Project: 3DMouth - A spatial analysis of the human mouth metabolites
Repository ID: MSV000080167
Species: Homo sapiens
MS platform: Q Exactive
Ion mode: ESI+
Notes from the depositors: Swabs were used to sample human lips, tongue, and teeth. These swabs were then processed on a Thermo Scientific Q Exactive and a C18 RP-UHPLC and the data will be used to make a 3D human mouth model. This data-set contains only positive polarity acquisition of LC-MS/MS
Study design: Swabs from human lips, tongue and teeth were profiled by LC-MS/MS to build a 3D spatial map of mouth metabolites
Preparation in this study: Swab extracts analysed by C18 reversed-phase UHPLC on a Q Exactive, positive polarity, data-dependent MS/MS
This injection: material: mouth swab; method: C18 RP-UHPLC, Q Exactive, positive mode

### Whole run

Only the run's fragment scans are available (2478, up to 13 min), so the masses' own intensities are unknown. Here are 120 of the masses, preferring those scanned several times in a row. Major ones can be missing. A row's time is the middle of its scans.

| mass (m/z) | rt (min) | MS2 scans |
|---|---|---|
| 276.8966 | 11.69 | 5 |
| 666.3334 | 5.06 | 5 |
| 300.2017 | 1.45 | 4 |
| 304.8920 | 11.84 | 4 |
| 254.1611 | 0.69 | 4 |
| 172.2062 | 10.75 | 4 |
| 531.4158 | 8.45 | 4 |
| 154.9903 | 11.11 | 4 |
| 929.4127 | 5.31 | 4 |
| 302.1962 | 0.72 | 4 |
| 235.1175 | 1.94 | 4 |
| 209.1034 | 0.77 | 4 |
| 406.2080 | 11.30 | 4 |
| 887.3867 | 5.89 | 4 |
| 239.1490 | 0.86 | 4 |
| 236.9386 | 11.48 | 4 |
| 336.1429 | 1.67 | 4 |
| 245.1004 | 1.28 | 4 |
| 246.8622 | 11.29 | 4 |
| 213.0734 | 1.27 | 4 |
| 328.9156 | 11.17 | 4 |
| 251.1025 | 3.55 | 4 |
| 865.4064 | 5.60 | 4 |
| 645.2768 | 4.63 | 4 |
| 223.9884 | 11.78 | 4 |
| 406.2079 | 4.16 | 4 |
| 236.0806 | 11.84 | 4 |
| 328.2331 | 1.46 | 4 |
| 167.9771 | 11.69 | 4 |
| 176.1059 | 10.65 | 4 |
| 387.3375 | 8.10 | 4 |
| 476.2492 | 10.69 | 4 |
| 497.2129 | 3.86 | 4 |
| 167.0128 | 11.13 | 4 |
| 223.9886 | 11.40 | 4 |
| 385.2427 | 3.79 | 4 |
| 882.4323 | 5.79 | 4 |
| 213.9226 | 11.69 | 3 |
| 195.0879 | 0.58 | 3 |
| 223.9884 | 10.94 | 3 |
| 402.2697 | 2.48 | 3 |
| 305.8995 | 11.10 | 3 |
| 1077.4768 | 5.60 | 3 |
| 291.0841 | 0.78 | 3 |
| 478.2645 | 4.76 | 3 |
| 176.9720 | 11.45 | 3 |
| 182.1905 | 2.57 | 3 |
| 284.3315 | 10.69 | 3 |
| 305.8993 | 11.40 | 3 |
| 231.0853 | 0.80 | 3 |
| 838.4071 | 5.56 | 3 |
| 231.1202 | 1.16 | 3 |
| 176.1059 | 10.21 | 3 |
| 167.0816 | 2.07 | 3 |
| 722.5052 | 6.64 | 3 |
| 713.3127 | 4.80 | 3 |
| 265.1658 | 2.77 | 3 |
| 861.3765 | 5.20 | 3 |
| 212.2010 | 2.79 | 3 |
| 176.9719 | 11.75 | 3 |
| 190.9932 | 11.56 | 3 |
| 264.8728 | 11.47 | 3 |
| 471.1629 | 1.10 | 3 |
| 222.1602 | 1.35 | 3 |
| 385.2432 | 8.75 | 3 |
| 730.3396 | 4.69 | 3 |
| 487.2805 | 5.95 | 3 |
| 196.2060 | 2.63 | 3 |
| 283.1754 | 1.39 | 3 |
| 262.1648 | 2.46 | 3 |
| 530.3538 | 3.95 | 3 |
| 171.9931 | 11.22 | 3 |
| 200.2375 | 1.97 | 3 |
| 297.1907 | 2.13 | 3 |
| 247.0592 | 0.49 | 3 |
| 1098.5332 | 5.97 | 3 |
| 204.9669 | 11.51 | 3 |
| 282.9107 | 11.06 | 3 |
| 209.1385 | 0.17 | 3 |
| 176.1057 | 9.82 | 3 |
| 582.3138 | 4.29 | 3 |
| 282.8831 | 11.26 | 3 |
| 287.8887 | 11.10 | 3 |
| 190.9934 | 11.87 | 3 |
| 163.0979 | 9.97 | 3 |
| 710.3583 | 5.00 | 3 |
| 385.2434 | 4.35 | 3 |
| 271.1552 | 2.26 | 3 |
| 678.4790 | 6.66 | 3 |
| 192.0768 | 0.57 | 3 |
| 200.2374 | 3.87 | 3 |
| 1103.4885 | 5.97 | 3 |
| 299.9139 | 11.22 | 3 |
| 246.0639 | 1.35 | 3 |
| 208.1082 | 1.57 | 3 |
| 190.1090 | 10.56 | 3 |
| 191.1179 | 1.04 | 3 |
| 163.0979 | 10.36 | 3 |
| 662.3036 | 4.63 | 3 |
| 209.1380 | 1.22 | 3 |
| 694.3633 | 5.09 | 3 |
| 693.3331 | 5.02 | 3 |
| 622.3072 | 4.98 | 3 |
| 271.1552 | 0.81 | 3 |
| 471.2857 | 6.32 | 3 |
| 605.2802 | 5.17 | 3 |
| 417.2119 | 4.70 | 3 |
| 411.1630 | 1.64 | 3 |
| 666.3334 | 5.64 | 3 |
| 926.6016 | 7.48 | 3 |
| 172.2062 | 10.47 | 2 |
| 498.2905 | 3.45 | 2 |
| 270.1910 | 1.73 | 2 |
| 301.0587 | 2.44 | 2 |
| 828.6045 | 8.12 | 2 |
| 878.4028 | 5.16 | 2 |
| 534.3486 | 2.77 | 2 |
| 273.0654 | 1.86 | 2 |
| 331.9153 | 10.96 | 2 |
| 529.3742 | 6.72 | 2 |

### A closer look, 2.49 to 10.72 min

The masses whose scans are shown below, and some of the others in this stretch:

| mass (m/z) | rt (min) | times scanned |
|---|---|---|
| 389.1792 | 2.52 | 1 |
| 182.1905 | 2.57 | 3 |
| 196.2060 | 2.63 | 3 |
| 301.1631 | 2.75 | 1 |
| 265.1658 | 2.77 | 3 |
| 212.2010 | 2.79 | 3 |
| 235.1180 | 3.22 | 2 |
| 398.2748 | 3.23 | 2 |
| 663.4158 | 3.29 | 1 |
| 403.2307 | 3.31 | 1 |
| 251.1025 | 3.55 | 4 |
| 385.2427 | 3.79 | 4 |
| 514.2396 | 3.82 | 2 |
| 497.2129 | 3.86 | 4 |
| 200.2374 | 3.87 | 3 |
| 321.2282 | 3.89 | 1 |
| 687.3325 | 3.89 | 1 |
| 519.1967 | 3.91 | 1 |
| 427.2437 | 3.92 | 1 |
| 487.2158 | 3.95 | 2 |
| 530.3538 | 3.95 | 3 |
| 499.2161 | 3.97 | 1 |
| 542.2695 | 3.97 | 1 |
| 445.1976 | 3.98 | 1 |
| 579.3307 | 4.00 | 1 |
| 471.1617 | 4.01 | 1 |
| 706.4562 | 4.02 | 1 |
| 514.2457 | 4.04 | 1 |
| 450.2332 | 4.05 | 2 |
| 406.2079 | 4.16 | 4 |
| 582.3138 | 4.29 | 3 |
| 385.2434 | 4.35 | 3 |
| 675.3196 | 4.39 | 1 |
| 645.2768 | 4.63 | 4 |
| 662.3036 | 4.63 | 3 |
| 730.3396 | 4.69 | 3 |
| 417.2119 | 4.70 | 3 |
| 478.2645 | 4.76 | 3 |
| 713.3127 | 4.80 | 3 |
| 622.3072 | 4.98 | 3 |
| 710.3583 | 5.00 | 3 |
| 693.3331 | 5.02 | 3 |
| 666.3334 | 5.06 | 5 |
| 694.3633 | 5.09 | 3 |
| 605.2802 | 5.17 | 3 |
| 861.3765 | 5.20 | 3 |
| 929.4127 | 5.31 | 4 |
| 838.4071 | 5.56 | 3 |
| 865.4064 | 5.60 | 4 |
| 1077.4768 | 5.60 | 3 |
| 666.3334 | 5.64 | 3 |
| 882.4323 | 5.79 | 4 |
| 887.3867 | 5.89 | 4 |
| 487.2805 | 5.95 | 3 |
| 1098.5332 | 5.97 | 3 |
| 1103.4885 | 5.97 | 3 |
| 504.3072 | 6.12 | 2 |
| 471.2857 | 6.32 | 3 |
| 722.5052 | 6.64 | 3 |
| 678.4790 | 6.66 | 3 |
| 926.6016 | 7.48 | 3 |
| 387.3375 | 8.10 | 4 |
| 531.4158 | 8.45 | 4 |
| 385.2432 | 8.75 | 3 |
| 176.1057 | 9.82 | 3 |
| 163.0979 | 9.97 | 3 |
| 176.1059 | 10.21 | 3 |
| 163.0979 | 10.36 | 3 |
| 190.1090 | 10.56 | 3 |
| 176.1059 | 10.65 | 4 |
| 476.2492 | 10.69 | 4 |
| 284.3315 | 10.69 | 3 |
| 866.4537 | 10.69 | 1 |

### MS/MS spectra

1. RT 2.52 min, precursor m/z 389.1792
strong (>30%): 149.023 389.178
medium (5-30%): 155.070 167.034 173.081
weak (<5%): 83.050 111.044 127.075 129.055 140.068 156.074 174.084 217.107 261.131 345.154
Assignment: Ion C16H30NaO9+, likely [M+Na]+ of C16H30O9; structure open. This ion alone may not settle the call.
Annotated peaks: 111.044 C6H7O2+; 149.023 C8H5O3+; 167.034 C8H7O4+; 389.178 precursor

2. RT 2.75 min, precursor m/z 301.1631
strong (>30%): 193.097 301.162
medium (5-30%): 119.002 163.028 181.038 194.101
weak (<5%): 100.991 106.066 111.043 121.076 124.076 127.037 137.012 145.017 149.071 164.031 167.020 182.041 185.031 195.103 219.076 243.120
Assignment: The ion is C13H26NaO6+. This ion alone may not settle the call.

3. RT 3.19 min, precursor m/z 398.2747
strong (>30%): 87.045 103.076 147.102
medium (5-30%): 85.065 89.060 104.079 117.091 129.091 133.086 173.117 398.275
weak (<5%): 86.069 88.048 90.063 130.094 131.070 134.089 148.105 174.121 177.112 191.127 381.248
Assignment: Tentatively C=CCOCCOCCOCCOCCOCCOCCOCCOC (C18H36O8, [M+NH4]+). Likely class: Organooxygen compounds.
Candidates for C18H36O8 [M+NH4]+, with the chance of each: C=CCOCCOCCOCCOCCOCCOCCOCCOC, p=0.69; not listed, p=0.31
Annotated peaks: 85.065 C5H9O+; 87.045 C4H7O2+; 89.060 C4H9O2+; 103.076 C5H11O2+; 117.091 C6H13O2+; 129.091 C7H13O2+; 147.102 C7H15O3+; 173.117 C9H17O3+; 398.275 precursor

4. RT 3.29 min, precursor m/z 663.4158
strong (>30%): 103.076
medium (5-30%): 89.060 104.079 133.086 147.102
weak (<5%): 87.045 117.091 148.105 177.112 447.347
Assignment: Tentatively COCCOCCOCCOCCOCCOCCOCCOCCOCCOCCOCCOCCOCCOCCOC (C30H62O15, [M+H]+). Likely class: Organooxygen compounds.
Candidates for C30H62O15 [M+H]+, with the chance of each: COCCOCCOCCOCCOCCOCCOCCOCCOCCOCCOCCOCCOCCOCCOC, p=0.61; not listed, p=0.39
Annotated peaks: 89.060 C4H9O2+; 103.076 C5H11O2+; 117.091 C6H13O2+; 147.102 C7H15O3+

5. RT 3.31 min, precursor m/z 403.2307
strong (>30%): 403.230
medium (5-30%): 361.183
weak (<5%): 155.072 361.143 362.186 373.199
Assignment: Elutes with scan 3, and the two masses fit one molecule, C18H36O8, as [M+NH4]+ there and [M+Na]+ here. That would make the ion C18H36NaO8+.
Candidates for C18H36O8 [M+Na]+, with the chance of each: C=CCOCCOCCOCCOCCOCCOCCOCCOC, p=0.13; not listed, p=0.87
Annotated peaks: 361.183 C15H30NaO8+ (loss of C3H6); 403.230 precursor

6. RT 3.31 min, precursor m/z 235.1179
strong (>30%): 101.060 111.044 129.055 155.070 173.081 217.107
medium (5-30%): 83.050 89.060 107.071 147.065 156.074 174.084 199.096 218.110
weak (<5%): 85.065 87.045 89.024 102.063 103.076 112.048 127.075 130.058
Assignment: [M+H]+ of C10H18O6; a weak lead is 6-[2-(2-hydroxyethoxy)ethoxy]-6-oxohexanoic acid, O=C(O)CCCCC(=O)OCCOCCO or something close to it. Likely class: Hydroxy acids and derivatives.
Candidates for C10H18O6 [M+H]+, with the chance of each: 6-[2-(2-hydroxyethoxy)ethoxy]-6-oxohexanoic acid, O=C(O)CCCCC(=O)OCCOCCO, p=0.33; bis(2-hydroxyethyl) hexanedioate, O=C(CCCCC(=O)OCCO)OCCO, p=0.18; not listed, p=0.49
Annotated peaks: 83.050 C5H7O+ (loss of C5H12O5); 89.060 C4H9O2+ (loss of C6H10O4); 101.060 C5H9O2+ (loss of C5H10O4); 103.076 C5H11O2+ (loss of C5H8O4); 107.071 C4H11O3+ (loss of C6H8O3); 111.044 C6H7O2+; 129.055 C6H9O3+ (loss of C4H10O3); 147.065 C6H11O4+ (loss of C4H8O2); 199.096 C10H15O4+ (loss of 2 H2O); 217.107 C10H17O5+ (loss of H2O)

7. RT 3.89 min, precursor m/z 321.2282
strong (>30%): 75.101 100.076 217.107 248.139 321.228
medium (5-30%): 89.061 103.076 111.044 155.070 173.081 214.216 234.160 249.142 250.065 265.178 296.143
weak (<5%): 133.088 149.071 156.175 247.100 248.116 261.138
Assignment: [M+H]+ of C17H28N4O2; a weak lead is CCN(CC)C(=O)Nc1ccc(C)c(NC(=O)N(CC)CC)c1 or something close to it.
Candidates for C17H28N4O2 [M+H]+, with the chance of each: CCN(CC)C(=O)Nc1ccc(C)c(NC(=O)N(CC)CC)c1, p=0.31; CCN(CC)C(=O)Nc1cccc(NC(=O)N(CC)CC)c1C, p=0.04; not listed, p=0.65
Annotated peaks: 100.076 C5H10NO+; 103.076 C5H11O2+; 111.044 C6H7O2+; 149.071 C8H9N2O+ (loss of C9H20N2O); 156.175 C10H22N+ (loss of C7H7N3O2); 234.160 C13H20N3O+ (loss of C4H9NO); 248.139 C13H18N3O2+ (loss of C4H11N); 321.228 precursor

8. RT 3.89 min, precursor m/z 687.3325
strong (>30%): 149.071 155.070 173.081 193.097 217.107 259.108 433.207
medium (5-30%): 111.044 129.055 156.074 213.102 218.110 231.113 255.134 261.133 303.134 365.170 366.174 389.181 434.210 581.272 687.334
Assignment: Ion formula probably C32H51N2O14+.
Annotated peaks: 111.044 C6H7O2+; 129.055 C6H9O3+; 149.071 C8H9N2O+; 193.097 C10H13N2O2+; 213.102 C13H13N2O+; 217.107 C10H17O5+; 231.113 C13H15N2O2+; 255.134 C12H19N2O4+; 259.108 C14H15N2O3+; 261.133 C12H21O6+; 303.134 C16H19N2O4+; 365.170 C18H25N2O6+; 581.272 C28H41N2O11+ (loss of C4H10O3); 687.334 precursor

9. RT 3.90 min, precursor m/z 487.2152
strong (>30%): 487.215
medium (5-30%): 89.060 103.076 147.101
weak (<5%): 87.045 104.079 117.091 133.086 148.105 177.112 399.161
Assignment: Ion C21H36NaO11+, likely [M+Na]+ of C21H36O11; structure open. This ion alone may not settle the call.
Annotated peaks: 87.045 C4H7O2+; 89.060 C4H9O2+; 103.076 C5H11O2+; 117.091 C6H13O2+; 147.101 C7H15O3+; 177.112 C8H17O4+; 487.215 precursor

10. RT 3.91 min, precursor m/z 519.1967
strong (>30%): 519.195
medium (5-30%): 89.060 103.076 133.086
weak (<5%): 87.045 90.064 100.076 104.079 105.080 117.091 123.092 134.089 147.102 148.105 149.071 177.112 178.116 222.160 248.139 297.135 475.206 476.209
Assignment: Neutral losses: CO2 to 475.206. By mass alone: 89.060 C4H9O2+, 87.045 C4H7O2+. Often a marker: 89.060 (polyethylene glycol unit); isomers are possible. Formula: undetermined. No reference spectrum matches.

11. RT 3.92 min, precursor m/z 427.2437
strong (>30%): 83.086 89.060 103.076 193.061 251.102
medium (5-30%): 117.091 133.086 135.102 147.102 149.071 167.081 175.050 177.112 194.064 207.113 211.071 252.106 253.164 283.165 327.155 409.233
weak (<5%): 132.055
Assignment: Ion formula probably C21H35N2O7+.
Annotated peaks: 83.086 C6H11+; 89.060 C4H9O2+; 103.076 C5H11O2+; 117.091 C6H13O2+; 135.102 C6H15O3+; 147.102 C7H15O3+; 149.071 C8H9N2O+; 167.081 C8H11N2O2+; 175.050 C9H7N2O2+; 177.112 C8H17O4+; 193.061 C9H9N2O3+; 207.113 C11H15N2O2+; 211.071 C9H11N2O4+; 251.102 C12H15N2O4+ (loss of C9H20O3); 253.164 C11H25O6+ (loss of C10H10N2O); 283.165 C14H23N2O4+ (loss of C7H12O3); 327.155 C15H23N2O6+ (loss of C6H12O); 409.233 C21H33N2O6+ (loss of H2O)

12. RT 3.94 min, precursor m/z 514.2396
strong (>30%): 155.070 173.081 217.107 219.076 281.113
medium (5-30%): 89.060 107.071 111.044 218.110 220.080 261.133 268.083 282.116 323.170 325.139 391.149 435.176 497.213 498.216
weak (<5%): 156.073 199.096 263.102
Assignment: Ion formula probably C23H36N3O10+.
Annotated peaks: 89.060 C4H9O2+; 107.071 C4H11O3+; 111.044 C6H7O2+; 199.096 C10H15O4+; 217.107 C10H17O5+; 219.076 C11H11N2O3+; 261.133 C12H21O6+; 263.102 C13H15N2O4+; 268.083 C12H14NO6+; 281.113 C13H17N2O5+; 323.170 C14H27O8+ (loss of C9H9N3O2); 325.139 C15H21N2O6+ (loss of C8H15NO4); 435.176 C21H27N2O8+; 497.213 C23H33N2O10+ (loss of NH3)

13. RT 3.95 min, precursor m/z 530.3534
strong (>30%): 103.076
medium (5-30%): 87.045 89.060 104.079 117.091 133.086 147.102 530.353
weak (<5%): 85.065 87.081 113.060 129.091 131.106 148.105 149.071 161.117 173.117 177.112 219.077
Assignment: Tentatively C=CCOCCOCCOCCOCCOCCOCCOCCOCCOCCOCCOC (C24H48O11, [M+NH4]+). Likely class: Organooxygen compounds.
Candidates for C24H48O11 [M+NH4]+, with the chance of each: C=CCOCCOCCOCCOCCOCCOCCOCCOCCOCCOCCOC, p=0.55; C=COCCCOCCOCCOCCOCCOCCOCCOCCOCCOCCOC, p=0.03; not listed, p=0.42
Annotated peaks: 87.045 C4H7O2+; 89.060 C4H9O2+; 103.076 C5H11O2+; 117.091 C6H13O2+; 147.102 C7H15O3+; 530.353 precursor

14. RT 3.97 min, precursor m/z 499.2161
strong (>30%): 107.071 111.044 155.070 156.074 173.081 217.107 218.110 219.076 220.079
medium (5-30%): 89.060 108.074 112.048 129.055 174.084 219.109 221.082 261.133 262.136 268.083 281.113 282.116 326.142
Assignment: Ion formula probably C22H36NaO11+. This ion alone may not settle the call.

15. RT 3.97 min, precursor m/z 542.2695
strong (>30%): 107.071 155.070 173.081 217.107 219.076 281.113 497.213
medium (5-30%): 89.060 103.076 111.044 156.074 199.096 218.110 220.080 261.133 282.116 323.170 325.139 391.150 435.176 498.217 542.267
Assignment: Neutral losses: C2H7N to 497.213. By mass alone: 107.071 C4H11O3+, 89.060 C4H9O2+. Often a marker: 89.060 (polyethylene glycol unit); isomers are possible. Formula: undetermined. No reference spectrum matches.

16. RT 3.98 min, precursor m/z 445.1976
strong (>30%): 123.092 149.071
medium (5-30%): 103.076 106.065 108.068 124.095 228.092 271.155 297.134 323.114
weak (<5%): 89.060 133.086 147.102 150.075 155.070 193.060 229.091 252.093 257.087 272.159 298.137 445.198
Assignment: By mass alone: 123.092 C7H11N2+, 106.065 C7H8N+. Tentative formulas, best first: C23H29N2O7+ 0.20. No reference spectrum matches.

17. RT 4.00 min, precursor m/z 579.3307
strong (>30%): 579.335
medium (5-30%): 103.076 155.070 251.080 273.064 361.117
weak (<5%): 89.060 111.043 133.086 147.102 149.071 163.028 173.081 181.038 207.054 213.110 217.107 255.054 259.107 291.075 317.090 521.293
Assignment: Ion formula probably C26H52NaO12+.

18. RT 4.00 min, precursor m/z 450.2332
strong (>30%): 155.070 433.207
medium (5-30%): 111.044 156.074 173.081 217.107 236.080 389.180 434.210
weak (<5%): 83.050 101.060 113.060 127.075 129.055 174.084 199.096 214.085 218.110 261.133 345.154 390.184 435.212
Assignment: Likely 1,4,7,14,17,20-hexaoxacyclohexacosane-8,13,21,26-tetrone, O=C1CCCCC(=O)OCCOCCOC(=O)CCCCC(=O)OCCOCCO1 (C20H32O10, [M+NH4]+). Likely class: Carboxylic acids and derivatives.
Candidates for C20H32O10 [M+NH4]+, with the chance of each: 1,4,7,14,17,20-hexaoxacyclohexacosane-8,13,21,26-tetrone, O=C1CCCCC(=O)OCCOCCOC(=O)CCCCC(=O)OCCOCCO1, p=0.74; not listed, p=0.26
Annotated peaks: 83.050 C5H7O+; 111.044 C6H7O2+; 217.107 C10H17O5+; 389.180 C18H29O9+ (loss of C2H7NO); 433.207 C20H33O10+ (loss of NH3)

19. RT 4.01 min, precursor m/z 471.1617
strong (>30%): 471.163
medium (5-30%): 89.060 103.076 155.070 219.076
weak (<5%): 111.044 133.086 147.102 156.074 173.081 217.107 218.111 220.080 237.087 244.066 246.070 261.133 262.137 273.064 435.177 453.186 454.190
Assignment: By mass alone: 89.060 C4H9O2+. Often a marker: 89.060 (polyethylene glycol unit); isomers are possible. Formula: undetermined. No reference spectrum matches.

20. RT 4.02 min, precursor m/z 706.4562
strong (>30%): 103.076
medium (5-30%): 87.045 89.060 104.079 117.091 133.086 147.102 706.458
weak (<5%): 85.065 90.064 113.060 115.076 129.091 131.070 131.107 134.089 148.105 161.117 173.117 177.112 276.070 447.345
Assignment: Ion formula probably C32H68NO15+.
Annotated peaks: 87.045 C4H7O2+; 89.060 C4H9O2+; 103.076 C5H11O2+; 117.091 C6H13O2+; 147.102 C7H15O3+; 706.458 precursor

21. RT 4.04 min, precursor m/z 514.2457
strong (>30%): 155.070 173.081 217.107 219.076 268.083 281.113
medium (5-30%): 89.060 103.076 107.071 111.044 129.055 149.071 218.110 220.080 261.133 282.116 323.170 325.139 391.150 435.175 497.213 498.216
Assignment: Ion formula probably C23H36N3O10+.
Annotated peaks: 89.060 C4H9O2+; 103.076 C5H11O2+; 107.071 C4H11O3+; 111.044 C6H7O2+; 129.055 C6H9O3+; 149.071 C8H9N2O+; 217.107 C10H17O5+; 219.076 C11H11N2O3+; 261.133 C12H21O6+; 268.083 C12H14NO6+; 281.113 C13H17N2O5+; 323.170 C14H27O8+ (loss of C9H9N3O2); 325.139 C15H21N2O6+ (loss of C8H15NO4); 435.175 C21H27N2O8+; 497.213 C23H33N2O10+ (loss of NH3)

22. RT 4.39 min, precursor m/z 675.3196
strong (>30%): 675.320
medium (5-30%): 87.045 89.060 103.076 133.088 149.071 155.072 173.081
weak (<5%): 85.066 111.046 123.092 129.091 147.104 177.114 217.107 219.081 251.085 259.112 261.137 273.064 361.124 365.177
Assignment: The ion is C30H52NaO15+. This ion alone may not settle the call.
Annotated peaks: 85.066 C5H9O+; 87.045 C4H7O2+; 89.060 C4H9O2+; 103.076 C5H11O2+; 111.046 C6H7O2+; 129.091 C7H13O2+; 217.107 C10H17O5+; 675.320 precursor

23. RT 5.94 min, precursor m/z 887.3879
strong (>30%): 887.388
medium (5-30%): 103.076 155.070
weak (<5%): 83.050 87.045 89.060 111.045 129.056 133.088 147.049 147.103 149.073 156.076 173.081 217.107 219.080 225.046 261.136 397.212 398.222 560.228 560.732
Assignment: Ion C40H64NaO20+, likely [M+Na]+ of C40H64O20; structure open. This ion alone may not settle the call.
Annotated peaks: 83.050 C5H7O+; 87.045 C4H7O2+; 89.060 C4H9O2+; 103.076 C5H11O2+; 111.045 C6H7O2+; 129.056 C6H9O3+; 147.103 C7H15O3+; 217.107 C10H17O5+; 261.136 C12H21O6+; 887.388 precursor

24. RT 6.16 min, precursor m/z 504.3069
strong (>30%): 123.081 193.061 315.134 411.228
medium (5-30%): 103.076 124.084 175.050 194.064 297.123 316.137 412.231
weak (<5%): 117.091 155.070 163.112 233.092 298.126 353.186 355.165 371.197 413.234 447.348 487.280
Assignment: The ion is C25H47NO7P+. Possibly formed in the source.
Annotated peaks: 103.076 C5H11O2+; 123.081 C8H11O+; 371.197 C19H32O5P+ (loss of C6H15NO2); 411.228 C22H36O5P+

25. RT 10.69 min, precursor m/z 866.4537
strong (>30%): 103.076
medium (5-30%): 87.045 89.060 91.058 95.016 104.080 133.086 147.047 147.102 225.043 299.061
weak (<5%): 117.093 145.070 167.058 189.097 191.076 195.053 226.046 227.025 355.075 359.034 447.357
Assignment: By mass alone: 89.060 C4H9O2+, 87.045 C4H7O2+. Formula: undetermined. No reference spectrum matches.

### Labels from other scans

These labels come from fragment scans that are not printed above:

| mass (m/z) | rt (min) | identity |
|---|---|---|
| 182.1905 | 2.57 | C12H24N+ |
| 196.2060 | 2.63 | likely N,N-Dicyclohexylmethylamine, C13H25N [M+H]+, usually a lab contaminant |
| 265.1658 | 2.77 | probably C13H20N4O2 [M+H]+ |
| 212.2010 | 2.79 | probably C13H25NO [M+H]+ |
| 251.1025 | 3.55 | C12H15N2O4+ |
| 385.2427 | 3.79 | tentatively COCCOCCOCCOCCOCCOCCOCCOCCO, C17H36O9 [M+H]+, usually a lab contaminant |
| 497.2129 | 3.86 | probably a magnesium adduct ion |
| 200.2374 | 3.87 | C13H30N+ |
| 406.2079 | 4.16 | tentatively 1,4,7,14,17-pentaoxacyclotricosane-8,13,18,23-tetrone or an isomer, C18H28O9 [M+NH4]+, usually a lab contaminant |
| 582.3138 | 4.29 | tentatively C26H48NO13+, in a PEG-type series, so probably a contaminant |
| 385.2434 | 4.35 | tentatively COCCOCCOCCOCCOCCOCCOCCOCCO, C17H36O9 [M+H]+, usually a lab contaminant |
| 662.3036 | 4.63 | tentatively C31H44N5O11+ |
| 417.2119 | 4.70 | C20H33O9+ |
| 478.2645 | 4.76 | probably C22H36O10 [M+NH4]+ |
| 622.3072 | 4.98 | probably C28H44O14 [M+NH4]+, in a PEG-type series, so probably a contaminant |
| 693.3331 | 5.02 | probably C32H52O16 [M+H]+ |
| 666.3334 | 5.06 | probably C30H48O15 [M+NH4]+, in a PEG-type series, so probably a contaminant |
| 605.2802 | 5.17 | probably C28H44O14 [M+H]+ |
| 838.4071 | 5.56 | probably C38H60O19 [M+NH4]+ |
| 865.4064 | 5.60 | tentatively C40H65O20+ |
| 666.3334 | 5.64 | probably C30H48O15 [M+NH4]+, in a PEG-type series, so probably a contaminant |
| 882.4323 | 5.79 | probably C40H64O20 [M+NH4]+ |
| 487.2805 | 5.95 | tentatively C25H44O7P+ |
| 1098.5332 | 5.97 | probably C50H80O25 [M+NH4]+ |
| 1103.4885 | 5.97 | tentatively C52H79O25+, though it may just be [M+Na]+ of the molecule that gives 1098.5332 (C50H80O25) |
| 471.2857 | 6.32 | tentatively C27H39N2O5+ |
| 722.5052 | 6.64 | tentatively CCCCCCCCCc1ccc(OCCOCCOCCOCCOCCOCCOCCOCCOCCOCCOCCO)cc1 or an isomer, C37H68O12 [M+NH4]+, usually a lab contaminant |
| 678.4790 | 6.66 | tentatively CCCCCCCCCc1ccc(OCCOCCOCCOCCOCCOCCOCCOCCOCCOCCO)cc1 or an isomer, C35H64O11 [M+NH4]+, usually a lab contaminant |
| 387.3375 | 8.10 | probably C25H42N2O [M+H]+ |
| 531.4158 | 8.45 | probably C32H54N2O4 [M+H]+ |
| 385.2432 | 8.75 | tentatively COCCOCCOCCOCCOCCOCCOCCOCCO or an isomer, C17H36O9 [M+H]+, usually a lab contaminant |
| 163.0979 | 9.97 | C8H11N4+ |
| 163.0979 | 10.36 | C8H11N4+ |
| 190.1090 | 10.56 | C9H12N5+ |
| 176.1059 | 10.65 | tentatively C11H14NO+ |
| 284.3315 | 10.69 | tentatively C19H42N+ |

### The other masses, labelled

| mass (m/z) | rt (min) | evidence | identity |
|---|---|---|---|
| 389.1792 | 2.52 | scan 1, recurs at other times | probably C16H30O9 [M+Na]+ (perhaps background, or a peak's tail) |
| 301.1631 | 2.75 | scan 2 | probably C13H26NaO6+ |
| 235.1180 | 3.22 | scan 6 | tentatively 6-[2-(2-hydroxyethoxy)ethoxy]-6-oxohexanoic acid or an isomer, C10H18O6 [M+H]+, usually a lab contaminant |
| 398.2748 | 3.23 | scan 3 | tentatively C=CCOCCOCCOCCOCCOCCOCCOCCOC, C18H36O8 [M+NH4]+, usually a lab contaminant |
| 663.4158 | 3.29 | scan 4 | tentatively COCCOCCOCCOCCOCCOCCOCCOCCOCCOCCOCCOCCOCCOCCOC, C30H62O15 [M+H]+, usually a lab contaminant |
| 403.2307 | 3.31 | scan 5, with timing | probably [M+Na]+ of the molecule that gives 398.2748 (tentatively C=CCOCCOCCOCCOCCOCCOCCOCCOC), usually a lab contaminant |
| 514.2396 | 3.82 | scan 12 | tentatively C23H36N3O10+ |
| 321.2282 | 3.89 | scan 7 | tentatively CCN(CC)C(=O)Nc1ccc(C)c(NC(=O)N(CC)CC)c1 or an isomer, C17H28N4O2 [M+H]+ |
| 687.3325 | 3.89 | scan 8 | tentatively C32H51N2O14+ |
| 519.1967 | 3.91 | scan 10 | unknown |
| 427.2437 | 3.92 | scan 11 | tentatively C21H35N2O7+ |
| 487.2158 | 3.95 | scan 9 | probably C21H36O11 [M+Na]+ |
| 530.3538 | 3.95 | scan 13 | tentatively C=CCOCCOCCOCCOCCOCCOCCOCCOCCOCCOCCOC, C24H48O11 [M+NH4]+, usually a lab contaminant |
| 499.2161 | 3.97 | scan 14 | tentatively C22H36NaO11+ |
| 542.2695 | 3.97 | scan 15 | unknown |
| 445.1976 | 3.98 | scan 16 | unknown |
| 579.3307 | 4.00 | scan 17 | tentatively C26H52NaO12+ |
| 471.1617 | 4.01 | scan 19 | unknown |
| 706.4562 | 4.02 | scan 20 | tentatively C32H68NO15+, in a PEG-type series, so probably a contaminant |
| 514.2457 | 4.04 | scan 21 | tentatively C23H36N3O10+ |
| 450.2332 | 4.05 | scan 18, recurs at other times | likely 1,4,7,14,17,20-hexaoxacyclohexacosane-8,13,21,26-tetrone, C20H32O10 [M+NH4]+, usually a lab contaminant (perhaps background, or a peak's tail) |
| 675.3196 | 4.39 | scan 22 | probably C30H52NaO15+ |
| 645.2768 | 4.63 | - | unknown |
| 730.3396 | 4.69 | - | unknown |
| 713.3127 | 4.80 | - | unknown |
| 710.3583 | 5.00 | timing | probably [M+NH4]+ of the molecule that gives 693.3331 (C32H52O16) |
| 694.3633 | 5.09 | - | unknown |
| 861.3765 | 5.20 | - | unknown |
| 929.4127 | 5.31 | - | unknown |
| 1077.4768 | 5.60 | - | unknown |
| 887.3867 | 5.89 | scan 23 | probably C40H64O20 [M+Na]+ |
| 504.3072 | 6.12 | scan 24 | probably C25H47NO7P+ |
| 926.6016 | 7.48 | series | likely an ethoxylated polymer, in a series 44.026 Da apart in neutral mass |
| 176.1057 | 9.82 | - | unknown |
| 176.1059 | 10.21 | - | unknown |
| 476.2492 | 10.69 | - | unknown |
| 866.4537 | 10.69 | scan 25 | unknown |

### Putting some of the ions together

- At 3.23 min, 2 masses probably come from one molecule, tentatively C=CCOCCOCCOCCOCCOCCOCCOCCOC (C18H36O8), usually a lab contaminant: 398.2748 [M+NH4]+ and 403.2307 [M+Na]+.
- At 5.02 min, 2 masses probably come from one molecule, C32H52O16: 693.3331 [M+H]+ and 710.3583 [M+NH4]+.